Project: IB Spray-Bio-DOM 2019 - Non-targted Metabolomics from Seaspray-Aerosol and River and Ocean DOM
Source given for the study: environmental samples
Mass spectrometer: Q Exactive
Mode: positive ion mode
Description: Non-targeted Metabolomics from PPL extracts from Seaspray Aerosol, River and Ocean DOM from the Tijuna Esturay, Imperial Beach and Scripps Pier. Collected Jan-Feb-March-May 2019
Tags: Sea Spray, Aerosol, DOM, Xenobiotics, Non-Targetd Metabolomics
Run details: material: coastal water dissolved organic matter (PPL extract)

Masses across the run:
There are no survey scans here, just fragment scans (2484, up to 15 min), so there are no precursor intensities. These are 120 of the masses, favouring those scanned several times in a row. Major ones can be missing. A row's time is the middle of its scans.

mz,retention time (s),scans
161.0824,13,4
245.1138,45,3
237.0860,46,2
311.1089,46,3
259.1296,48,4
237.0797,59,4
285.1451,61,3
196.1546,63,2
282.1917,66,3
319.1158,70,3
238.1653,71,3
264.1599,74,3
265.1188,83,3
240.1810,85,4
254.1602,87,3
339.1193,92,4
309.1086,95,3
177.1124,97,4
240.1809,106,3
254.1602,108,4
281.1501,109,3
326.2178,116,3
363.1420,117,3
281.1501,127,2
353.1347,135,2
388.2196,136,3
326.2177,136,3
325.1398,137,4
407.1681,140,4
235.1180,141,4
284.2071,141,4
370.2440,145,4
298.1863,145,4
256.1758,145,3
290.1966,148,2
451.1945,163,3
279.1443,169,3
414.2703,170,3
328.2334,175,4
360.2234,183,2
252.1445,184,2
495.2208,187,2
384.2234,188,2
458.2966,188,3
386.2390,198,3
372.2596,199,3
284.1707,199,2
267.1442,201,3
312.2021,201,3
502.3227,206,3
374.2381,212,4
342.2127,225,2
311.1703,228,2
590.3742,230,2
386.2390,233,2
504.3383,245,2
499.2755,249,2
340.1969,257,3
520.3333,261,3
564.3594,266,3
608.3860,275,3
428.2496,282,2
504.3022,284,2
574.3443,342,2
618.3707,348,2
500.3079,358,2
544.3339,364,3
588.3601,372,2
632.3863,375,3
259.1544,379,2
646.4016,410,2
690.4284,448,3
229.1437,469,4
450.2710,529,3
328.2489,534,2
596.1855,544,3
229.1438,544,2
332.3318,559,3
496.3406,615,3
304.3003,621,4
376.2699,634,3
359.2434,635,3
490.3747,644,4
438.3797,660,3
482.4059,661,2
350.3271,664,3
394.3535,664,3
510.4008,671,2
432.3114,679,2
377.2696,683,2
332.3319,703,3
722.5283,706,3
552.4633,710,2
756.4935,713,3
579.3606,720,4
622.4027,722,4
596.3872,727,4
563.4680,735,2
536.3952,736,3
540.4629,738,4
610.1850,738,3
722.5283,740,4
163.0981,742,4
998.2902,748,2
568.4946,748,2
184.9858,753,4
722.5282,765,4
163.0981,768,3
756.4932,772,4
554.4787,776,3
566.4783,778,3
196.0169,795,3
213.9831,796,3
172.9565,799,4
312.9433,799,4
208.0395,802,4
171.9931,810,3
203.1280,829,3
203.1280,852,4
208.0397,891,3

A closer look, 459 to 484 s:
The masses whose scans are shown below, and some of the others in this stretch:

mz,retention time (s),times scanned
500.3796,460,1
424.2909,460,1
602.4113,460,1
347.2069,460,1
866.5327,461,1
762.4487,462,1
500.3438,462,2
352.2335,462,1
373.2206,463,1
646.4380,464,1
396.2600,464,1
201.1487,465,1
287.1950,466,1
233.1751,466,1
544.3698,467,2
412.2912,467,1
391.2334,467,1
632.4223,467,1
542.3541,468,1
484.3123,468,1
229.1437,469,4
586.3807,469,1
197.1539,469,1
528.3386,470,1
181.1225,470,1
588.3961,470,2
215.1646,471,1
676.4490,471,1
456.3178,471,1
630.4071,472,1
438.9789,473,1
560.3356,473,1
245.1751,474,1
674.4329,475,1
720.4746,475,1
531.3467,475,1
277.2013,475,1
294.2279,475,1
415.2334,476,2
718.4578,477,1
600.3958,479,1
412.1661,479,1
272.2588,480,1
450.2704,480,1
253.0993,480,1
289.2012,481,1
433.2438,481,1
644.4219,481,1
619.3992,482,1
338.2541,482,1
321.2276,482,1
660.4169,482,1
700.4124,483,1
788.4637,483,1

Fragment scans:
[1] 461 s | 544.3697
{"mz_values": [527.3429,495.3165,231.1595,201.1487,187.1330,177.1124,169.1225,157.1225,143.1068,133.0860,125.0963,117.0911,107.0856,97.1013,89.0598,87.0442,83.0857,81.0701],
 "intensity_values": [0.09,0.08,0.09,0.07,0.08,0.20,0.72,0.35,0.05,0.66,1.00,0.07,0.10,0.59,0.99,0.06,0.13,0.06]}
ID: C25H54NO11+; most likely C25H50O11 as [M+NH4]+. No structure assigned. (p = 1.00).
Assigned peaks: 81.0701: C6H9+ | 83.0857: C6H11+ | 87.0442: C4H7O2+ | 89.0598: C4H9O2+ | 97.1013: C7H13+ | 107.0856: C8H11+ | 117.0911: C6H13O2+ | 125.0963: C8H13O+ | 143.1068: C8H15O2+ | 157.1225: C9H17O2+ | 169.1225: C10H17O2+ | 177.1124: C8H17O4+ | 187.1330: C10H19O3+ | 201.1487: C11H21O3+ | 231.1595: C12H23O4+ | 495.3165: C24H47O10+ | 527.3429: C25H51O11+ (NH3 lost)
Structure candidates for C25H50O11 [M+NH4]+, most likely first: COC(=O)CCCCCCCOCCOCCOCCOCCOCCOCCOCCOCCO (in silico) (0.13) | not listed (0.87)

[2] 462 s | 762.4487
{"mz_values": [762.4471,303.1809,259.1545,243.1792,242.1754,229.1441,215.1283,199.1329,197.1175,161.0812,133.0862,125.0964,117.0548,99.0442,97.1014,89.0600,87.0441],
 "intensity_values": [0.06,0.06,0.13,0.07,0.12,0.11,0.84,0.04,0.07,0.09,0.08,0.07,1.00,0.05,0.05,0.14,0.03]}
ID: Low-mass fragments fit 161.0812 C7H13O4+, 125.0964 C8H13O+, 117.0548 C5H9O3+, 97.1014 C7H13+, 89.0600 C4H9O2+. Formula: undetermined. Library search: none.

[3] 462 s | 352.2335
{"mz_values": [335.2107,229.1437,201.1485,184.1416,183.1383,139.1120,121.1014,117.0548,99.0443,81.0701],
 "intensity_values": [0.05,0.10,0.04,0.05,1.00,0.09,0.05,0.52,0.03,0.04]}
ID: C16H34NO7+; most likely C16H30O7 as [M+NH4]+. No structure assigned. (p = 0.93).
Assigned peaks: 81.0701: C6H9+ | 117.0548: C5H9O3+ | 121.1014: C9H13+ | 139.1120: C9H15O+ | 183.1383: C11H19O2+

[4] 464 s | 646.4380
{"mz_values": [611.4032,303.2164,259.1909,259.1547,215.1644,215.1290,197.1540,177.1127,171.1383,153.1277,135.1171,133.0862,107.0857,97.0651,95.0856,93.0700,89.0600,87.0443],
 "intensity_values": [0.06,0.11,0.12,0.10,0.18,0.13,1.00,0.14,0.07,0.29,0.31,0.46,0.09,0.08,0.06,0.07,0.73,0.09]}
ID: C30H64NO13+; most likely C30H60O13 as [M+NH4]+. No structure assigned. (p = 0.99).
Assigned peaks: 87.0443: C4H7O2+ | 89.0600: C4H9O2+ | 93.0700: C7H9+ | 95.0856: C7H11+ | 97.0651: C6H9O+ | 107.0857: C8H11+ | 135.1171: C10H15+ | 153.1277: C10H17O+ | 171.1383: C10H19O2+ | 177.1127: C8H17O4+ | 197.1540: C12H21O2+ | 215.1290: C11H19O4+ | 215.1644: C12H23O3+ | 259.1547: C13H23O5+ | 259.1909: C14H27O4+ | 303.2164: C16H31O5+
Structure candidates for C30H60O13 [M+NH4]+, most likely first: O=C(CCCCCCCCCO)OCCOCCOCCOCCOCCOCCOCCOCCOCCOCCO (in silico) (0.12) | not listed (0.88)

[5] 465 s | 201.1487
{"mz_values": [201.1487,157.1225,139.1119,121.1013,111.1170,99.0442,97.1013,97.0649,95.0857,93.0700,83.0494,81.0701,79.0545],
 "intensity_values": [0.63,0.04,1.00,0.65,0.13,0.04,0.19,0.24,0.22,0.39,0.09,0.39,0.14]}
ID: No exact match. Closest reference: Sebacic acid, O=C(O)CCCCCCCCC(=O)O ([M+H-H2O]+ 185.1172), shifted by +16.0313 (+CH4). 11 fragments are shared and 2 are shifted. Ion formula C11H21O3+. The link is tentative.
Assigned peaks: 79.0545: C6H7+ | 81.0701: C6H9+ | 83.0494: C5H7O+ | 93.0700: C7H9+ | 95.0857: C7H11+ | 97.0649: C6H9O+ | 97.1013: C7H13+ | 111.1170: C8H15+ (C3H6O3 lost) | 121.1013: C9H13+ | 139.1119: C9H15O+ (C2H6O2 lost) | 157.1225: C9H17O2+ (C2H4O lost) | 201.1487: C11H21O3+ (precursor)

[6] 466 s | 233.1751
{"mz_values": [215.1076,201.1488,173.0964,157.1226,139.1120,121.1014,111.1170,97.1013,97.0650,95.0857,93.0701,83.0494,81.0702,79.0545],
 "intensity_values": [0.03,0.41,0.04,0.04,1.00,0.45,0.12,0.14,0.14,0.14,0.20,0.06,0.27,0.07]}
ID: C12H25O4+; most likely C12H24O4 as [M+H]+. No structure assigned. (p = 1.00).
Assigned peaks: 79.0545: C6H7+ | 81.0702: C6H9+ | 83.0494: C5H7O+ | 93.0701: C7H9+ | 95.0857: C7H11+ | 97.0650: C6H9O+ | 97.1013: C7H13+ | 111.1170: C8H15+ | 121.1014: C9H13+ | 139.1120: C9H15O+ | 201.1488: C11H21O3+ (CH4O lost)

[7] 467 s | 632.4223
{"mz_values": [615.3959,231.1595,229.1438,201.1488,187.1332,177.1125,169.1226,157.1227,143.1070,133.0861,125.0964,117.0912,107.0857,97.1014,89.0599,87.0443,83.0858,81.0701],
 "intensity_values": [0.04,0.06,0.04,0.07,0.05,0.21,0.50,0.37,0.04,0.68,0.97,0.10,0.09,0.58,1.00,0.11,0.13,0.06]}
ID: C29H62NO13+; most likely C29H58O13 as [M+NH4]+. No structure assigned. (p = 0.99). Likely class: Fatty Acyls.
Assigned peaks: 81.0701: C6H9+ | 83.0858: C6H11+ | 87.0443: C4H7O2+ | 89.0599: C4H9O2+ | 97.1014: C7H13+ | 107.0857: C8H11+ | 117.0912: C6H13O2+ | 125.0964: C8H13O+ | 143.1070: C8H15O2+ | 157.1227: C9H17O2+ | 169.1226: C10H17O2+ | 177.1125: C8H17O4+ | 187.1332: C10H19O3+ | 201.1488: C11H21O3+ | 229.1438: C12H21O4+ | 231.1595: C12H23O4+ | 615.3959: C29H59O13+ (NH3 lost)
Structure candidates for C29H58O13 [M+NH4]+, most likely first: COC(=O)CCCCCCCOCCOCCOCCOCCOCCOCCOCCOCCOCCOCCO (in silico) (0.16) | not listed (0.84)

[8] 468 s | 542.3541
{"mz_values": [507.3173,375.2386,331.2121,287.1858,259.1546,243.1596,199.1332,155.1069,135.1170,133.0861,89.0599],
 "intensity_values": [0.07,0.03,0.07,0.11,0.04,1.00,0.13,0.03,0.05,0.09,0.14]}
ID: C25H52NO11+; most likely C25H48O11 as [M+NH4]+. No structure assigned. (p = 0.97).
Assigned peaks: 89.0599: C4H9O2+ | 135.1170: C10H15+ | 199.1332: C11H19O3+ | 243.1596: C13H23O4+ | 259.1546: C13H23O5+ | 287.1858: C15H27O5+ | 507.3173: C25H47O10+ (H2O + NH3 lost)
Structure candidates for C25H48O11 [M+NH4]+, most likely first: O=C(O)CCCCCCCCCC(=O)OCCOCCOCCOCCOCCOCCOCCO (in silico) (0.16) | not listed (0.84)

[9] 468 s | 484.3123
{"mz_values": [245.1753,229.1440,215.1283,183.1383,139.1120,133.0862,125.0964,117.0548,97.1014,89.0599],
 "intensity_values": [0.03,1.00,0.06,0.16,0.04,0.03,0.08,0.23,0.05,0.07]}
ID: C22H46NO10+; most likely C22H42O10 as [M+NH4]+. No structure assigned. (p = 0.90).
Assigned peaks: 89.0599: C4H9O2+ | 97.1014: C7H13+ | 117.0548: C5H9O3+ | 125.0964: C8H13O+ | 139.1120: C9H15O+ | 183.1383: C11H19O2+ | 215.1283: C11H19O4+ | 229.1440: C12H21O4+
Structure candidates for C22H42O10 [M+NH4]+, most likely first: bis[2-[2-(2-hydroxyethoxy)ethoxy]ethyl] decanedioate, O=C(CCCCCCCCC(=O)OCCOCCOCCO)OCCOCCOCCO (0.20) | O=C(O)CCCCCCCCC(=O)OCCOCCOCCOCCOCCOCCO (in silico) (0.14) | not listed (0.66)

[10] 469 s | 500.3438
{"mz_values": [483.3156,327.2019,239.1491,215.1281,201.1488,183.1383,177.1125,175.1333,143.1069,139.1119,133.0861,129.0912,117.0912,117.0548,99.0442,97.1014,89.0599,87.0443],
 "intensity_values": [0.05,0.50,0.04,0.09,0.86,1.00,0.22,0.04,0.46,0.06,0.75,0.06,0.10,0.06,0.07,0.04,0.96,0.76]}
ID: C23H50NO10+; most likely C23H46O10 as [M+NH4]+. No structure assigned. (p = 1.00).
Assigned peaks: 87.0443: C4H7O2+ | 89.0599: C4H9O2+ | 99.0442: C5H7O2+ | 117.0548: C5H9O3+ | 117.0912: C6H13O2+ | 129.0912: C7H13O2+ | 139.1119: C9H15O+ | 143.1069: C8H15O2+ | 177.1125: C8H17O4+ | 183.1383: C11H19O2+ | 201.1488: C11H21O3+ | 215.1281: C11H19O4+ | 327.2019: C14H31O8+

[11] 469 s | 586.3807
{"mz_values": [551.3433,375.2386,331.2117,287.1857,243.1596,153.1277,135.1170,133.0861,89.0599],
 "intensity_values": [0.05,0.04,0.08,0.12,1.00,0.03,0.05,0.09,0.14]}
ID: C27H56NO12+; most likely C27H52O12 as [M+NH4]+. No structure assigned. (p = 0.95).
Assigned peaks: 89.0599: C4H9O2+ | 135.1170: C10H15+ | 243.1596: C13H23O4+ | 287.1857: C15H27O5+ | 551.3433: C27H51O11+ (H2O + NH3 lost)
Structure candidates for C27H52O12 [M+NH4]+, most likely first: O=C(CCCCCCCCCC(=O)OCCOCCOCCOCCO)OCCOCCOCCOCCO (in silico) (0.15) | not listed (0.85)

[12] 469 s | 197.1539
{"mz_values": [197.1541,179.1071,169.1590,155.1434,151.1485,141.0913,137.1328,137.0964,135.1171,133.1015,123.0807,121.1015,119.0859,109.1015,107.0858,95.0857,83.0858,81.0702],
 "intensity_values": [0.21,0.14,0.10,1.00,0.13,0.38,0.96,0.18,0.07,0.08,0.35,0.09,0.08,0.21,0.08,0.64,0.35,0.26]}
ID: Composition C12H21O2+; not identified further. (p = 1.00).
Assigned peaks: 81.0702: C6H9+ | 83.0858: C6H11+ | 95.0857: C7H11+ | 107.0858: C8H11+ (C4H10O2 lost) | 109.1015: C8H13+ (C4H8O2 lost) | 119.0859: C9H11+ | 121.1015: C9H13+ (C3H8O2 lost) | 123.0807: C8H11O+ (C4H10O lost) | 135.1171: C10H15+ (C2H6O2 lost) | 137.0964: C9H13O+ (C3H8O lost) | 137.1328: C10H17+ (C2H4O2 lost) | 141.0913: C8H13O2+ (C4H8 lost) | 151.1485: C11H19+ (CH2O2 lost) | 155.1434: C10H19O+ (C2H2O lost) | 169.1590: C11H21O+ (CO lost) | 197.1541: C12H21O2+ (precursor)

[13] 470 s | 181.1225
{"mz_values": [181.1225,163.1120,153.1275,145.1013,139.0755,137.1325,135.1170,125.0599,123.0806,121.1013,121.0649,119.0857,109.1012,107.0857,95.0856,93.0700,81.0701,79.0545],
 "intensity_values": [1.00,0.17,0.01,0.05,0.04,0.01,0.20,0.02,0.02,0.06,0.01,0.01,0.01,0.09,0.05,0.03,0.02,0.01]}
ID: C11H16O2, seen as [M+H]+. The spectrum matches Dihydroactinidiolide, CC1(C)CCCC2(C)OC(=O)C=C12 (MSI level 2). (Organoheterocyclic compounds > Benzofurans).
Assigned peaks: 79.0545: C6H7+ | 81.0701: C6H9+ | 93.0700: C7H9+ (C4H8O2 lost) | 95.0856: C7H11+ (C4H6O2 lost) | 107.0857: C8H11+ (C3H6O2 lost) | 109.1012: C8H13+ (C3H4O2 lost) | 119.0857: C9H11+ (C2H6O2 lost) | 121.0649: C8H9O+ (C3H8O lost) | 121.1013: C9H13+ (C2H4O2 lost) | 123.0806: C8H11O+ (C3H6O lost) | 125.0599: C7H9O2+ (C4H8 lost) | 135.1170: C10H15+ (CH2O2 lost) | 137.1325: C10H17+ (CO2 lost) | 139.0755: C8H11O2+ (C3H6 lost) | 145.1013: C11H13+ (2 H2O lost) | 153.1275: C10H17O+ (CO lost) | 163.1120: C11H15O+ (H2O lost) | 181.1225: C11H17O2+ (precursor)

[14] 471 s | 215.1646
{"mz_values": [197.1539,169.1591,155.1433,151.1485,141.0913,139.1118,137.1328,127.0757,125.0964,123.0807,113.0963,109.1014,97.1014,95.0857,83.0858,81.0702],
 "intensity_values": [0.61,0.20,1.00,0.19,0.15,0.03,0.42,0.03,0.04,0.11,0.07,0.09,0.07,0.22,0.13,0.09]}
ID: C12H23O3+; most likely C12H22O3 as [M+H]+. No structure assigned. (p = 0.97).
Assigned peaks: 81.0702: C6H9+ | 83.0858: C6H11+ | 95.0857: C7H11+ | 97.1014: C7H13+ | 109.1014: C8H13+ | 113.0963: C7H13O+ | 125.0964: C8H13O+ (C4H10O2 lost) | 137.1328: C10H17+ (C2H6O3 lost) | 141.0913: C8H13O2+ (C4H10O lost) | 151.1485: C11H19+ (CH2O2 + H2O lost) | 155.1433: C10H19O+ (C2H4O2 lost) | 169.1591: C11H21O+ (CH2O2 lost) | 197.1539: C12H21O2+ (H2O lost)

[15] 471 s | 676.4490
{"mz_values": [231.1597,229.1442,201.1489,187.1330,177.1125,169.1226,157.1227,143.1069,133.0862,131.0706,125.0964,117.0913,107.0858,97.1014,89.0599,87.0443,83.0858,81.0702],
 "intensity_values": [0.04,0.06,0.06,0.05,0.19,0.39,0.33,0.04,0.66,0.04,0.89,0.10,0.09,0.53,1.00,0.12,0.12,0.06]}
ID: C31H66NO14+; most likely C31H62O14 as [M+NH4]+. No structure assigned. (p = 1.00). Likely class: Fatty Acyls.
Assigned peaks: 81.0702: C6H9+ | 83.0858: C6H11+ | 87.0443: C4H7O2+ | 89.0599: C4H9O2+ | 97.1014: C7H13+ | 107.0858: C8H11+ | 117.0913: C6H13O2+ | 125.0964: C8H13O+ | 131.0706: C6H11O3+ | 143.1069: C8H15O2+ | 157.1227: C9H17O2+ | 169.1226: C10H17O2+ | 177.1125: C8H17O4+ | 187.1330: C10H19O3+ | 201.1489: C11H21O3+ | 229.1442: C12H21O4+ | 231.1597: C12H23O4+
Structure candidates for C31H62O14 [M+NH4]+, most likely first: COC(=O)CCCCCCCOCCOCCOCCOCCOCCOCCOCCOCCOCCOCCOCCO (in silico) (0.13) | not listed (0.87)

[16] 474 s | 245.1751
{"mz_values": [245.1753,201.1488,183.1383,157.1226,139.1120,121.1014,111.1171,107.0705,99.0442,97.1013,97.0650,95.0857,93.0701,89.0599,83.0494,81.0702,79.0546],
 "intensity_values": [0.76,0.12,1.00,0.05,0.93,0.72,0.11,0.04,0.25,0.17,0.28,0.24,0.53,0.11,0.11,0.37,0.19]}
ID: Composition C13H25O4+; not identified further. (p = 1.00).
Assigned peaks: 79.0546: C6H7+ | 81.0702: C6H9+ | 83.0494: C5H7O+ | 89.0599: C4H9O2+ | 93.0701: C7H9+ | 95.0857: C7H11+ | 97.0650: C6H9O+ | 97.1013: C7H13+ | 99.0442: C5H7O2+ | 107.0705: C4H11O3+ | 111.1171: C8H15+ | 121.1014: C9H13+ | 139.1120: C9H15O+ | 157.1226: C9H17O2+ (C4H8O2 lost) | 183.1383: C11H19O2+ (C2H6O2 lost) | 201.1488: C11H21O3+ (C2H4O lost) | 245.1753: C13H25O4+ (precursor)

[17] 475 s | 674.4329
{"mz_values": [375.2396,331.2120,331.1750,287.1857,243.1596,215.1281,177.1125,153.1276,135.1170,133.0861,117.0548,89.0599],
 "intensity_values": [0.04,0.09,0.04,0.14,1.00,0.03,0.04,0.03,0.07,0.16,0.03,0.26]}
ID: C31H64NO14+; most likely C31H60O14 as [M+NH4]+. No structure assigned. (p = 0.90).
Assigned peaks: 89.0599: C4H9O2+ | 135.1170: C10H15+ | 243.1596: C13H23O4+ | 287.1857: C15H27O5+ | 331.2120: C17H31O6+
Structure candidates for C31H60O14 [M+NH4]+, most likely first: O=C(O)CCCCCCCCCC(=O)OCCOCCOCCOCCOCCOCCOCCOCCOCCOCCO (in silico) (0.09) | O=C(CCCCCCCCCC(=O)OCCOCCOCCOCCOCCOCCO)OCCOCCOCCOCCO (in silico) (0.03) | not listed (0.88)

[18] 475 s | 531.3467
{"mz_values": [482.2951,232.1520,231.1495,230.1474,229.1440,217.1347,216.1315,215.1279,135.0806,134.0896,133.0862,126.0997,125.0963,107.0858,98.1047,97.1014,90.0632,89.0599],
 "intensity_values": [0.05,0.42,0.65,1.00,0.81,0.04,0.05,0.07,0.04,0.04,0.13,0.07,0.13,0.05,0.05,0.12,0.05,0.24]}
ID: Low-mass fragments fit 125.0963 C8H13O+, 107.0858 C8H11+, 97.1014 C7H13+, 89.0599 C4H9O2+. Possible markers: 89.0599 (polyethylene glycol unit). Formula: undetermined. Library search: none.

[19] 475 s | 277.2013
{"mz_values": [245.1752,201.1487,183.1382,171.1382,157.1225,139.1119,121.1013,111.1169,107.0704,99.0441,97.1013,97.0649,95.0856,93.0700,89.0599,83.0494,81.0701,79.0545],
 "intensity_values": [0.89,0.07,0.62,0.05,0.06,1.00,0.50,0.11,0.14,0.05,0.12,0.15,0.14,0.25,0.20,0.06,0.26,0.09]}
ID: C14H29O5+; most likely C14H28O5 as [M+H]+. No structure assigned. (p = 1.00). Likely class: Fatty Acyls.
Assigned peaks: 79.0545: C6H7+ | 81.0701: C6H9+ | 83.0494: C5H7O+ | 89.0599: C4H9O2+ | 93.0700: C7H9+ | 95.0856: C7H11+ | 97.0649: C6H9O+ | 97.1013: C7H13+ | 99.0441: C5H7O2+ | 107.0704: C4H11O3+ | 111.1169: C8H15+ | 121.1013: C9H13+ | 139.1119: C9H15O+ | 157.1225: C9H17O2+ | 171.1382: C10H19O2+ | 183.1382: C11H19O2+ | 201.1487: C11H21O3+ (C3H8O2 lost) | 245.1752: C13H25O4+ (CH4O lost)

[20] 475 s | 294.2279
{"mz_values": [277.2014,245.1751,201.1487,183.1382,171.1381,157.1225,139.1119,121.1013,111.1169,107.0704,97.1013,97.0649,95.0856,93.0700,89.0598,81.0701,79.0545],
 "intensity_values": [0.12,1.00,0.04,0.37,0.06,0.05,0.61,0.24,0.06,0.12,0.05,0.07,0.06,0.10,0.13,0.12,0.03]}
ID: Appears at about the same time as scan 19, and the two masses fit one molecule, C14H28O5, as [M+H]+ there and [M+NH4]+ here. The ion is then C14H32NO5+.
Assigned peaks: 81.0701: C6H9+ | 89.0598: C4H9O2+ | 93.0700: C7H9+ | 95.0856: C7H11+ | 97.0649: C6H9O+ | 97.1013: C7H13+ | 107.0704: C4H11O3+ | 111.1169: C8H15+ | 121.1013: C9H13+ | 139.1119: C9H15O+ | 157.1225: C9H17O2+ | 183.1382: C11H19O2+ | 201.1487: C11H21O3+ | 245.1751: C13H25O4+ | 277.2014: C14H29O5+ (NH3 lost)

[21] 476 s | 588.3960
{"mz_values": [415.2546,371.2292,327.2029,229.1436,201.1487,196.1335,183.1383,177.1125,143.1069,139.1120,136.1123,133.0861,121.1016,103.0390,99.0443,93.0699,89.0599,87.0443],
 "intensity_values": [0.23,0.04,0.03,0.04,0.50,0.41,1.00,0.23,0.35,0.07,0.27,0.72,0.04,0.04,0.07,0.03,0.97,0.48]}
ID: Composition C27H58NO12+; not identified further. (p = 1.00).
Assigned peaks: 87.0443: C4H7O2+ | 89.0599: C4H9O2+ | 99.0443: C5H7O2+ | 103.0390: C4H7O3+ | 121.1016: C9H13+ | 139.1120: C9H15O+ | 143.1069: C8H15O2+ | 177.1125: C8H17O4+ | 183.1383: C11H19O2+ | 196.1335: C11H18NO2+ | 201.1487: C11H21O3+ | 229.1436: C12H21O4+ | 415.2546: C18H39O10+

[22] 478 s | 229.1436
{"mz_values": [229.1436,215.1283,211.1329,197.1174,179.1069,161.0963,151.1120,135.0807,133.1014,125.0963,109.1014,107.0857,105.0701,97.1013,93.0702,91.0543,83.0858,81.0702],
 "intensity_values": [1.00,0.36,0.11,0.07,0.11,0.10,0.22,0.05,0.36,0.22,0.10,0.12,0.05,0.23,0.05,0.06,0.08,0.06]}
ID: Composition C12H21O4+; not identified further. May be an in-source fragment. (p = 1.00).
Assigned peaks: 81.0702: C6H9+ | 83.0858: C6H11+ | 91.0543: C7H7+ | 93.0702: C7H9+ | 97.1013: C7H13+ | 105.0701: C8H9+ | 107.0857: C8H11+ | 109.1014: C8H13+ | 125.0963: C8H13O+ | 135.0807: C9H11O+ | 151.1120: C10H15O+ (C2H6O3 lost) | 161.0963: C11H13O+ | 179.1069: C11H15O2+ | 197.1174: C11H17O3+ (CH4O lost) | 211.1329: C12H19O3+ (H2O lost) | 215.1283: C11H19O4+ (CH2 lost) | 229.1436: C12H21O4+ (precursor)

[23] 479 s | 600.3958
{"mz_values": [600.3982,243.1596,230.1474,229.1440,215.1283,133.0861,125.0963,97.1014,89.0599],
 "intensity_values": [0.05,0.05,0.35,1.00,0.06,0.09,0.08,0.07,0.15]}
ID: C28H58NO12+; most likely C28H54O12 as [M+NH4]+. No structure assigned. (p = 0.99).
Assigned peaks: 89.0599: C4H9O2+ | 97.1014: C7H13+ | 125.0963: C8H13O+ | 215.1283: C11H19O4+ | 229.1440: C12H21O4+ | 243.1596: C13H23O4+ | 600.3982: C28H58NO12+ (precursor)

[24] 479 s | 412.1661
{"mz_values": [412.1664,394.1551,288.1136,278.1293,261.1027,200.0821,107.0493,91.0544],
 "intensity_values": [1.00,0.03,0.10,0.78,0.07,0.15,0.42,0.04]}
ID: [M+H]+ of Coelenteramide (C25H21N3O3); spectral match. OC(Cc1ccc(O)cc1)=Nc1ncc(-c2ccc(O)cc2)nc1Cc1ccccc1.
Assigned peaks: 91.0544: C7H7+ benzyl/tropylium | 107.0493: C7H7O+ hydroxybenzyl | 200.0821: C11H10N3O+ | 261.1027: C17H13N2O+ from *c1ncc(-c2ccc(O)cc2)nc1Cc1ccccc1 | 278.1293: C17H16N3O+ | 288.1136: C18H14N3O+ | 394.1551: C25H20N3O2+ (H2O lost) | 412.1664: C25H22N3O3+ (precursor)

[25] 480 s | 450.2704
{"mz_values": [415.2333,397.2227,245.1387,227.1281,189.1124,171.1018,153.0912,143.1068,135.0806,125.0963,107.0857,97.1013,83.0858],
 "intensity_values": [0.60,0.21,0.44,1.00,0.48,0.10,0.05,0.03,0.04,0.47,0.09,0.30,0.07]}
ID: Ion formula probably C21H40NO9+.
Assigned peaks: 83.0858: C6H11+ | 97.1013: C7H13+ | 107.0857: C8H11+ | 125.0963: C8H13O+ | 135.0806: C9H11O+ | 153.0912: C9H13O2+ | 171.1018: C9H15O3+ | 189.1124: C9H17O4+ | 227.1281: C12H19O4+ | 245.1387: C12H21O5+ | 397.2227: C21H33O7+ (2 H2O + NH3 lost) | 415.2333: C21H35O8+ (H2O + NH3 lost)

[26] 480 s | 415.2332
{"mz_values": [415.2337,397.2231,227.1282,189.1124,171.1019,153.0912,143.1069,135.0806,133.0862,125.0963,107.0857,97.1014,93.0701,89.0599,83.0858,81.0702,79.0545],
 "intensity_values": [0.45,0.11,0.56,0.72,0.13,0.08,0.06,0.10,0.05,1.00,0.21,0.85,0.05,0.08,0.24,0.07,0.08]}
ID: Composition C21H35O8+; not identified further. (p = 0.94).
Assigned peaks: 79.0545: C6H7+ | 81.0702: C6H9+ | 83.0858: C6H11+ | 89.0599: C4H9O2+ | 93.0701: C7H9+ | 97.1014: C7H13+ | 107.0857: C8H11+ | 125.0963: C8H13O+ | 135.0806: C9H11O+ | 143.1069: C8H15O2+ | 153.0912: C9H13O2+ | 171.1019: C9H15O3+ | 189.1124: C9H17O4+ | 227.1282: C12H19O4+ | 397.2231: C21H33O7+ (H2O lost) | 415.2337: C21H35O8+ (precursor)

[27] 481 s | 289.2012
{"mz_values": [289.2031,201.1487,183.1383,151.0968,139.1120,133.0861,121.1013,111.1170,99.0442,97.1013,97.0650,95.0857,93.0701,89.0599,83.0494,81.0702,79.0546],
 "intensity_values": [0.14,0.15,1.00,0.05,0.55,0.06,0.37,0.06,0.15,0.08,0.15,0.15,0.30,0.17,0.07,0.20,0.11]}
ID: Composition C15H29O5+; not identified further. (p = 0.99). Likely class: Fatty Acyls. May be an in-source fragment.
Assigned peaks: 79.0546: C6H7+ | 81.0702: C6H9+ | 83.0494: C5H7O+ | 89.0599: C4H9O2+ | 93.0701: C7H9+ | 95.0857: C7H11+ | 97.0650: C6H9O+ | 97.1013: C7H13+ | 99.0442: C5H7O2+ | 111.1170: C8H15+ | 121.1013: C9H13+ | 139.1120: C9H15O+ | 151.0968: C6H15O4+ | 183.1383: C11H19O2+ | 201.1487: C11H21O3+ (C4H8O2 lost) | 289.2031: C15H29O5+ (precursor)

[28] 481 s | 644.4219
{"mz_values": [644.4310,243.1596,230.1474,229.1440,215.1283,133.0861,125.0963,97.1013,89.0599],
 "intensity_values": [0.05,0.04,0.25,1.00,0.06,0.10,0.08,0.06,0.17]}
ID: C30H62NO13+; most likely C30H58O13 as [M+NH4]+. No structure assigned. (p = 0.92).
Assigned peaks: 89.0599: C4H9O2+ | 97.1013: C7H13+ | 125.0963: C8H13O+ | 215.1283: C11H19O4+ | 229.1440: C12H21O4+

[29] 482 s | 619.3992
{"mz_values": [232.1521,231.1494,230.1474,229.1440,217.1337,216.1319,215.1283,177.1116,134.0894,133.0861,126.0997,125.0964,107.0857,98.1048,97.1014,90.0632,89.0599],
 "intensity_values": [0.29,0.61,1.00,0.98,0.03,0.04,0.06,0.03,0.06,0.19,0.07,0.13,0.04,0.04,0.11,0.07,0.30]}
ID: Low-mass fragments fit 125.0964 C8H13O+, 97.1014 C7H13+, 89.0599 C4H9O2+. Possible markers: 89.0599 (polyethylene glycol unit). Formula: undetermined. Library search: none.

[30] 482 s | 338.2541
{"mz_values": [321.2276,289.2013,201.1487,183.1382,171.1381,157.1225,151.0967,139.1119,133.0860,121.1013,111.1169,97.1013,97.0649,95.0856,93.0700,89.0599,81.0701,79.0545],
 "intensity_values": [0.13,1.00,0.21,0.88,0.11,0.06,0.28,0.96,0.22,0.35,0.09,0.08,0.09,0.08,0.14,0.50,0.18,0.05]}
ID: C16H36NO6+; most likely C16H32O6 as [M+NH4]+. No structure assigned. (p = 1.00). Likely class: Fatty Acyls.
Assigned peaks: 79.0545: C6H7+ | 81.0701: C6H9+ | 89.0599: C4H9O2+ | 93.0700: C7H9+ | 95.0856: C7H11+ | 97.0649: C6H9O+ | 97.1013: C7H13+ | 111.1169: C8H15+ | 121.1013: C9H13+ | 139.1119: C9H15O+ | 151.0967: C6H15O4+ | 157.1225: C9H17O2+ | 171.1381: C10H19O2+ | 183.1382: C11H19O2+ | 289.2013: C15H29O5+ | 321.2276: C16H33O6+ (NH3 lost)

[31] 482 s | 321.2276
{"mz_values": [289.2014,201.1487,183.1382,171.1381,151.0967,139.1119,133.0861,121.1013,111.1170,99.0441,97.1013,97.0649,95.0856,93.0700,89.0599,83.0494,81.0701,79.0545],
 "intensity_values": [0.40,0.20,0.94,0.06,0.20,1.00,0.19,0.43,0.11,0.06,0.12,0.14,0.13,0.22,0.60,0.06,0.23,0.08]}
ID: Elutes with scan 30, and the two masses fit one molecule, C16H32O6, as [M+NH4]+ there and [M+H]+ here. That would make the ion C16H33O6+.
Assigned peaks: 79.0545: C6H7+ | 81.0701: C6H9+ | 83.0494: C5H7O+ | 89.0599: C4H9O2+ | 93.0700: C7H9+ | 95.0856: C7H11+ | 97.0649: C6H9O+ | 97.1013: C7H13+ | 99.0441: C5H7O2+ | 111.1170: C8H15+ | 121.1013: C9H13+ | 139.1119: C9H15O+ | 151.0967: C6H15O4+ | 171.1381: C10H19O2+ | 201.1487: C11H21O3+ | 289.2014: C15H29O5+ (CH4O lost)

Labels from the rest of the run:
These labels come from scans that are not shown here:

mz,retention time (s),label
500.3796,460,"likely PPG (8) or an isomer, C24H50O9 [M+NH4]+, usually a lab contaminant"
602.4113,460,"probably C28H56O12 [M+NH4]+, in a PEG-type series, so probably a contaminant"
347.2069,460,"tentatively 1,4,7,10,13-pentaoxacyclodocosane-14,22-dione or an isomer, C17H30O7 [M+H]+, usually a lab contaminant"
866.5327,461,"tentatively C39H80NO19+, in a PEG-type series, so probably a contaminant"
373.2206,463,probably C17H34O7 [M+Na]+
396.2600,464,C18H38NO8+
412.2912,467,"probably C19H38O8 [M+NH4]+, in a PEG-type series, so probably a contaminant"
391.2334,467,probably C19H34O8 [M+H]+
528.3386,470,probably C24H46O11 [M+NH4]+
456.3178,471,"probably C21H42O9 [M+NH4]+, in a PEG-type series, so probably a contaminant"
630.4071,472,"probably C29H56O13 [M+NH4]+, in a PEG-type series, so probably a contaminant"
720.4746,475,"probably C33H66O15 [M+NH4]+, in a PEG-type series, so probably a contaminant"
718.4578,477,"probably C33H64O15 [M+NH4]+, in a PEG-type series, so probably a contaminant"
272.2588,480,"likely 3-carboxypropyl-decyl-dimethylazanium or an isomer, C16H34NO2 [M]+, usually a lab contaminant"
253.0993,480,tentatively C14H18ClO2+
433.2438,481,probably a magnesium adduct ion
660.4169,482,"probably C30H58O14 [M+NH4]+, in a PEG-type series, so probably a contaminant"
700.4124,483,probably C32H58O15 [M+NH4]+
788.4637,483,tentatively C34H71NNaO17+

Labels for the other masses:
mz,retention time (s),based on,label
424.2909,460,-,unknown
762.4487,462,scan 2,unknown
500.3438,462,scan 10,"probably C23H46O10 [M+NH4]+, in a PEG-type series, so probably a contaminant"
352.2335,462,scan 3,probably C16H30O7 [M+NH4]+
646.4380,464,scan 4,"probably C30H60O13 [M+NH4]+, in a PEG-type series, so probably a contaminant"
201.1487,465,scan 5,C11H21O3+
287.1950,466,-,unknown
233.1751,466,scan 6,"probably C12H24O4 [M+H]+, in a PEG-type series, so probably a contaminant"
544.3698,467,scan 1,"probably C25H50O11 [M+NH4]+, in a PEG-type series, so probably a contaminant"
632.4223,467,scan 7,"probably C29H58O13 [M+NH4]+, in a PEG-type series, so probably a contaminant"
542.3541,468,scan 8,"probably C25H48O11 [M+NH4]+, in a PEG-type series, so probably a contaminant"
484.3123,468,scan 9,probably C22H42O10 [M+NH4]+
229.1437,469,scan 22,C12H21O4+
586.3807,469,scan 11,"probably C27H52O12 [M+NH4]+, in a PEG-type series, so probably a contaminant"
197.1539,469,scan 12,C12H21O2+
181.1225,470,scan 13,"putatively Dihydroactinidiolide, C11H16O2 [M+H]+"
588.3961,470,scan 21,"C27H58NO12+, in a PEG-type series, so probably a contaminant"
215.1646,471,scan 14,probably C12H22O3 [M+H]+
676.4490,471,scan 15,"probably C31H62O14 [M+NH4]+, in a PEG-type series, so probably a contaminant"
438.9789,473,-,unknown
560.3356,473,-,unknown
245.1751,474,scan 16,C13H25O4+
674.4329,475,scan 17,"probably C31H60O14 [M+NH4]+, in a PEG-type series, so probably a contaminant"
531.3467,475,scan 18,unknown
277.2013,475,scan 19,"probably C14H28O5 [M+H]+, in a PEG-type series, so probably a contaminant"
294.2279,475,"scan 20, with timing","probably [M+NH4]+ of the molecule that gives 277.2013 (C14H28O5), in a PEG-type series, so probably a contaminant"
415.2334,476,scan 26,C21H35O8+
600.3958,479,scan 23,probably C28H54O12 [M+NH4]+
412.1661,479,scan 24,"putatively Coelenteramide, C25H21N3O3 [M+H]+"
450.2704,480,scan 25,tentatively C21H40NO9+
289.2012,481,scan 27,C15H29O5+
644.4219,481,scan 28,probably C30H58O13 [M+NH4]+
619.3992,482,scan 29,unknown
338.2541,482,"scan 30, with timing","probably [M+NH4]+ of the molecule that gives 321.2276 (C16H32O6), in a PEG-type series, so probably a contaminant"
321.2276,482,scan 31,"probably C16H32O6 [M+H]+, in a PEG-type series, so probably a contaminant"

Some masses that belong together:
- At 475 s, 2 masses probably come from one molecule, C14H28O5, in a PEG-type series, so probably a contaminant: 277.2013 [M+H]+ and 294.2279 [M+NH4]+.
- At 482 s, 2 masses probably come from one molecule, C16H32O6, in a PEG-type series, so probably a contaminant: 321.2276 [M+H]+ and 338.2541 [M+NH4]+.